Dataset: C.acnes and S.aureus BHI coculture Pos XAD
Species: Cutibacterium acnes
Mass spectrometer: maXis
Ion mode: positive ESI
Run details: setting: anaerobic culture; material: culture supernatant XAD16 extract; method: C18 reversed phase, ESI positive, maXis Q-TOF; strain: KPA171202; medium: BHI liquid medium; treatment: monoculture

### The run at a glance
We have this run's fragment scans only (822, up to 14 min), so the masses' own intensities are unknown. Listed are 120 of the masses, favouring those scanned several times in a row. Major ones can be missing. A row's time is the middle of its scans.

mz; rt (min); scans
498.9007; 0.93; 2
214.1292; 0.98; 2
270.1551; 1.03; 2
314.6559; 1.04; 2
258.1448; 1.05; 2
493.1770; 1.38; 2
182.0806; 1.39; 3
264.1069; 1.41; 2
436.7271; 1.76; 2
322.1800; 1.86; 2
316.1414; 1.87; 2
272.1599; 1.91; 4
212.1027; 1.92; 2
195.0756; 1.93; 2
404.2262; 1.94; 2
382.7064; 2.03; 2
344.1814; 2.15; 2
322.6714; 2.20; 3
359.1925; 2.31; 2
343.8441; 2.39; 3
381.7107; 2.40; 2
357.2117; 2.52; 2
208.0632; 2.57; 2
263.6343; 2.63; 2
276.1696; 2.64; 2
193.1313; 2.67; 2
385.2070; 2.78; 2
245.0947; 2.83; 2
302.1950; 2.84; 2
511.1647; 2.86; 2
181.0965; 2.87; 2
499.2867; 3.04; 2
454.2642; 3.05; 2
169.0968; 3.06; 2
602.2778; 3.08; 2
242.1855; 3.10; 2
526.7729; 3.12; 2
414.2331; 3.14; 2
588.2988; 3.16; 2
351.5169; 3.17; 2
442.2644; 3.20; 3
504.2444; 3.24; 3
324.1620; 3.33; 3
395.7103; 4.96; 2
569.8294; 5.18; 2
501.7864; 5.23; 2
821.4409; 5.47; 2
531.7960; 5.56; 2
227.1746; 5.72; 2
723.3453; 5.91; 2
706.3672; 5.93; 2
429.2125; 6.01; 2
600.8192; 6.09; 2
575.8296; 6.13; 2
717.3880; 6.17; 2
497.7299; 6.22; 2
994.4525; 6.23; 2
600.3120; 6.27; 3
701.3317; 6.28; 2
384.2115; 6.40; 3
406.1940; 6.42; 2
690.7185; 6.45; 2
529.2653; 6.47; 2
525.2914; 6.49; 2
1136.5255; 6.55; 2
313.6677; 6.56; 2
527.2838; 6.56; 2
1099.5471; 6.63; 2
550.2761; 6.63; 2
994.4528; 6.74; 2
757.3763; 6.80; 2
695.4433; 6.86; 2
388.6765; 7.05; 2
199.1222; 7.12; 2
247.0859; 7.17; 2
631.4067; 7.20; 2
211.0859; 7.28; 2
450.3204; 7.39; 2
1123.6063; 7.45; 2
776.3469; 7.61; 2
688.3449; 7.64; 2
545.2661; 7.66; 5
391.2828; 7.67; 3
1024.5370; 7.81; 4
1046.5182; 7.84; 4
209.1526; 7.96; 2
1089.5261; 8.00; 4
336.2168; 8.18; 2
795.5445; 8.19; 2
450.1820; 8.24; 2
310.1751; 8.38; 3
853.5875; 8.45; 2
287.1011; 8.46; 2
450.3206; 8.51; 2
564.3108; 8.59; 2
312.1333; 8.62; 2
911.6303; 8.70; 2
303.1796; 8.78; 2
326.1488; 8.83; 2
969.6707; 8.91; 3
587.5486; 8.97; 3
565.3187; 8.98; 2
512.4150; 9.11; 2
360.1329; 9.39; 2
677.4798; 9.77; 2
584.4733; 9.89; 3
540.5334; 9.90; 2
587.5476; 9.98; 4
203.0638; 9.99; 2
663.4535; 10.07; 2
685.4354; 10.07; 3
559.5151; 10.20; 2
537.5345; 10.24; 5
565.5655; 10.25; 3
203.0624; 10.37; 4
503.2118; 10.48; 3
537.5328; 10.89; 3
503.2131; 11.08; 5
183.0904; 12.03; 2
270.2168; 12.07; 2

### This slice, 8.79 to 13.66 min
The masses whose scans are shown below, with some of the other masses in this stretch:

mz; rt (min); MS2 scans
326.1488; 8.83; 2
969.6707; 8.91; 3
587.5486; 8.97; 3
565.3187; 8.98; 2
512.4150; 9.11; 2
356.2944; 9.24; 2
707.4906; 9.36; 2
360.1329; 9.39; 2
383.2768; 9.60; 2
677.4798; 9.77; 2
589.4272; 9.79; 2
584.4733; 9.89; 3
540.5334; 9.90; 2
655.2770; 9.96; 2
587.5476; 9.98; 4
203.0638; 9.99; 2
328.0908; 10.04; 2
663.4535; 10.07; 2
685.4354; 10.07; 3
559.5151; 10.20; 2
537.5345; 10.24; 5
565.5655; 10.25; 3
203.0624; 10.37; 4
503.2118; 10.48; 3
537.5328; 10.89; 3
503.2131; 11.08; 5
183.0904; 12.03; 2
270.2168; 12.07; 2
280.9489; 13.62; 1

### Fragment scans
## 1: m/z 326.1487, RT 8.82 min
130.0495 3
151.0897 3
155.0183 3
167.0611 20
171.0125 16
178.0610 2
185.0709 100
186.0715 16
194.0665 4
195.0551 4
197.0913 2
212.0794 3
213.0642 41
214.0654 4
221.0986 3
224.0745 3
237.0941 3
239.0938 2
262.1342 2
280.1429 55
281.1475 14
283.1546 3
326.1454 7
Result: Ion C18H20N3O3+, likely [M+H]+ of C18H19N3O3; structure open. Estimated probability 0.97. Likely class: Carboxylic acids and derivatives.
Ranked candidates for C18H19N3O3 [M+H]+:
  CC(C)CC(NC(=O)c1cc2c(cn1)[nH]c1ccccc12)C(=O)O (0.51)
  CCC(C)C(NC(=O)c1cc2c(cn1)[nH]c1ccccc12)C(=O)O (0.07)
  none of these (0.42)
Peak assignments:
  326.1454: C18H20N3O3+ (precursor)
  280.1429: C17H18N3O+ loss of CH2O2
  185.0709: C11H9N2O+ loss of C7H11NO2

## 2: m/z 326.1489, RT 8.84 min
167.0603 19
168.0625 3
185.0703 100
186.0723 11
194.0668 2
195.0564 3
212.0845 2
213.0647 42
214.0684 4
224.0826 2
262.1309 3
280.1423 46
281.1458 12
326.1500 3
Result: Tentatively CC(C)CC(NC(=O)c1cc2c(cn1)[nH]c1ccccc12)C(=O)O or a related isomer (C18H19N3O3, [M+H]+). Estimated probability 0.52. Likely class: Carboxylic acids and derivatives.
Peak assignments:
  326.1500: C18H20N3O3+ (precursor)
  213.0647: C12H9N2O2+ loss of C6H11NO
  185.0703: C11H9N2O+ loss of C7H11NO2
  167.0603: C11H7N2+ loss of C7H13NO3

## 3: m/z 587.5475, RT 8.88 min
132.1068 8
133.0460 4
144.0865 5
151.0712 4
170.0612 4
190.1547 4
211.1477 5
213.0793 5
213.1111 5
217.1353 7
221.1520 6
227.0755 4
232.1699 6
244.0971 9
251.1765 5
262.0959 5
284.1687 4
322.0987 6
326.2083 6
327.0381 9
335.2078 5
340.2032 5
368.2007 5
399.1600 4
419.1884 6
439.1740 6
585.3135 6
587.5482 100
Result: Tentative composition C36H72N2NaO2+. Another ion of the same compound would help confirm this.

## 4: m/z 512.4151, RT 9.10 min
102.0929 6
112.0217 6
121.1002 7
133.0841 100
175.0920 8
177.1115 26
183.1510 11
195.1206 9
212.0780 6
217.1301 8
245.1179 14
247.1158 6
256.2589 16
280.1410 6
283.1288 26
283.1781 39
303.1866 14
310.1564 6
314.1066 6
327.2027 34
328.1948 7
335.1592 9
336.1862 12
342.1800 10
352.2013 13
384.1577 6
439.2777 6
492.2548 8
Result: Tentative composition C26H58NO8+. This scan alone may not settle the call. Some main peaks are unassigned, so the spectrum may be mixed.

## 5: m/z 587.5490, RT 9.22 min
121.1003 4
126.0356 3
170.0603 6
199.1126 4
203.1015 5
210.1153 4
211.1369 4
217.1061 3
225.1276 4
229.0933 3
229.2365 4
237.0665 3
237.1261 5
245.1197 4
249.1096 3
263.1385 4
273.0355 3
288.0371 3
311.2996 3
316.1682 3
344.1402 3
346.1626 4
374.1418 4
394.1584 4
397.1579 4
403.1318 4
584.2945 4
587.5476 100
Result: Tentative composition C36H72N2NaO2+. Another ion of the same compound would help confirm this.

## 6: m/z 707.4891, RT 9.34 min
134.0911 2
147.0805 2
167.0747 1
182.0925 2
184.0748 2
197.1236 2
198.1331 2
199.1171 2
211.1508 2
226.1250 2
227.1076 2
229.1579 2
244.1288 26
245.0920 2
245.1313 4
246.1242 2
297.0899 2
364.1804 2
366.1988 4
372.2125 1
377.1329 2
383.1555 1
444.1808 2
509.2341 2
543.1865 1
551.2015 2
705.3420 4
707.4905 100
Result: Tentative composition C35H72NaO12+. Another ion of the same compound would help confirm this.

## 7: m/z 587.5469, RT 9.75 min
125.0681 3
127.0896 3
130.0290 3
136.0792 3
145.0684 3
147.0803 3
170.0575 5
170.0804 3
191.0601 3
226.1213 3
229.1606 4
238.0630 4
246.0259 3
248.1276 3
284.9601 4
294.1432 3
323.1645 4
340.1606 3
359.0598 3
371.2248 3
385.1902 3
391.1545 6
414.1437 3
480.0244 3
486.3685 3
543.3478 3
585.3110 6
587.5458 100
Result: Composition C36H72N2NaO2+; not identified further. Another ion of the same compound would help confirm this.

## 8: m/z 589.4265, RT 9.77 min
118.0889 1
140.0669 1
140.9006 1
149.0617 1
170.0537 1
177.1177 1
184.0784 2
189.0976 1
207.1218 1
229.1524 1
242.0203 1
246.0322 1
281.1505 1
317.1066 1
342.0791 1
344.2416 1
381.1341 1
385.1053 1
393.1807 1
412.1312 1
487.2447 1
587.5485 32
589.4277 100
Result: Tentative composition C30H62NaO9+. Another ion of the same compound would help confirm this.

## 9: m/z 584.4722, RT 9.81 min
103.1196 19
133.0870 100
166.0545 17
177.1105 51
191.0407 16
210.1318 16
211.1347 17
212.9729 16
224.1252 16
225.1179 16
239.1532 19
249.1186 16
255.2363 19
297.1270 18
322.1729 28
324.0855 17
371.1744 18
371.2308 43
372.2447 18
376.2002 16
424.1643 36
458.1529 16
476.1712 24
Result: Tentative composition C30H66NO9+. This scan alone may not settle the call.

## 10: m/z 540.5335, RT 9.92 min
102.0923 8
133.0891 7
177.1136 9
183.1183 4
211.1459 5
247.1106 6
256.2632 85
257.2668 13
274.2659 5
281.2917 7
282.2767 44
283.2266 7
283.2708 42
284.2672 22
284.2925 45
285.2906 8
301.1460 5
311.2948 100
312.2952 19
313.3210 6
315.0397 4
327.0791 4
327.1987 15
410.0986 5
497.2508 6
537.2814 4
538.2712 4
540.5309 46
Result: Tentative composition C34H70NO3+.

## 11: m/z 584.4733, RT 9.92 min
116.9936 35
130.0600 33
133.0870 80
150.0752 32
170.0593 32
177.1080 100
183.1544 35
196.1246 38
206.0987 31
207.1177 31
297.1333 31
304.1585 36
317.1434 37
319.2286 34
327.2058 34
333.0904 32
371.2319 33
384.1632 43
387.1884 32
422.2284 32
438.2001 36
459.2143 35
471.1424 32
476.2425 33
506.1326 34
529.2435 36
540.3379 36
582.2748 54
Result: Tentative composition C30H66NO9+. This scan alone may not settle the call. Some main peaks are unassigned, so the spectrum may be mixed.

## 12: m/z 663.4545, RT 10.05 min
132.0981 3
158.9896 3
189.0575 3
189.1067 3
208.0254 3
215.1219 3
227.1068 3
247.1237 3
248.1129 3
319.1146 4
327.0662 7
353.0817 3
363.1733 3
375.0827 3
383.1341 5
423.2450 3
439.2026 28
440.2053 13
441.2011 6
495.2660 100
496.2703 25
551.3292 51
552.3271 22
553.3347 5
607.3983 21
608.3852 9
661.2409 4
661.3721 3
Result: Likely Tris(2,4-di-tert-butylphenyl)phosphate, CC(C)(C)c1ccc(OP(=O)(Oc2ccc(C(C)(C)C)cc2C(C)(C)C)Oc2ccc(C(C)(C)C)cc2C(C)(C)C)c(C(C)(C)C)c1 (C42H63O4P, [M+H]+).

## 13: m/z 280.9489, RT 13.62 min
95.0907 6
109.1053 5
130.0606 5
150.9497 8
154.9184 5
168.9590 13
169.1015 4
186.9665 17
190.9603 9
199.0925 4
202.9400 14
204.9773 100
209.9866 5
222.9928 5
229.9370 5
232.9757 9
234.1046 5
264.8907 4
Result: Reads as inorganic or metal-containing ion. Estimated probability 0.80.

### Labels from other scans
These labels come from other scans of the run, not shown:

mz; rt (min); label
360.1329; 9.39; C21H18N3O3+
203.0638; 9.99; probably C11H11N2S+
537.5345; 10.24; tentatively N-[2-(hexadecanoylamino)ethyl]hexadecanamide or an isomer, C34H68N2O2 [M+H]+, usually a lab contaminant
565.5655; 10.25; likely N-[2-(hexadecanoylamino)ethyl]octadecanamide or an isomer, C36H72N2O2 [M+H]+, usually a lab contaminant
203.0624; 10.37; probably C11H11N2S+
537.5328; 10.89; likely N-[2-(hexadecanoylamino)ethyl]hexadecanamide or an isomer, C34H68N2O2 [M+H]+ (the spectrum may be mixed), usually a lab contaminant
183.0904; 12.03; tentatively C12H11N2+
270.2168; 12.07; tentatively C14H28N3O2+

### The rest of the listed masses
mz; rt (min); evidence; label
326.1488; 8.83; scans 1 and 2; tentatively CC(C)CC(NC(=O)c1cc2c(cn1)[nH]c1ccccc12)C(=O)O or an isomer, C18H19N3O3 [M+H]+
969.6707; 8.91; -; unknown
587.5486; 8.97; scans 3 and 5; tentatively C36H72N2NaO2+
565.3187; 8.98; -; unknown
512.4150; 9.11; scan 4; tentatively C26H58NO8+ (the spectrum may be mixed)
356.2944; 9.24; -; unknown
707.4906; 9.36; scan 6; tentatively C35H72NaO12+
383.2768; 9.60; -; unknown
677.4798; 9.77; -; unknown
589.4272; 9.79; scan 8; tentatively C30H62NaO9+
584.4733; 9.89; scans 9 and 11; tentatively C30H66NO9+
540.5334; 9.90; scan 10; tentatively C34H70NO3+
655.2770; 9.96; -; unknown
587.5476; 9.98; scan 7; probably C36H72N2NaO2+
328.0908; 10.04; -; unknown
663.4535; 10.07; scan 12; likely Tris(2,4-di-tert-butylphenyl)phosphate, C42H63O4P [M+H]+, usually a lab contaminant
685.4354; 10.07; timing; probably [M+Na]+ of the molecule that gives 663.4535 (likely Tris(2,4-di-tert-butylphenyl)phosphate), usually a lab contaminant
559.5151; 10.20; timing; probably [M+Na]+ of the molecule that gives 537.5345 (tentatively N-[2-(hexadecanoylamino)ethyl]hexadecanamide or an isomer), usually a lab contaminant
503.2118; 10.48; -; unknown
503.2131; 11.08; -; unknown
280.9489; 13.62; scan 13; probably an inorganic or metal-containing ion

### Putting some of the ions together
- At 10.07 min, 2 masses probably come from one molecule, likely Tris(2,4-di-tert-butylphenyl)phosphate (C42H63O4P), usually a lab contaminant: 663.4535 [M+H]+ and 685.4354 [M+Na]+.
- At 10.24 min, 2 masses probably come from one molecule, tentatively N-[2-(hexadecanoylamino)ethyl]hexadecanamide or an isomer (C34H68N2O2), usually a lab contaminant: 537.5345 [M+H]+ and 559.5151 [M+Na]+.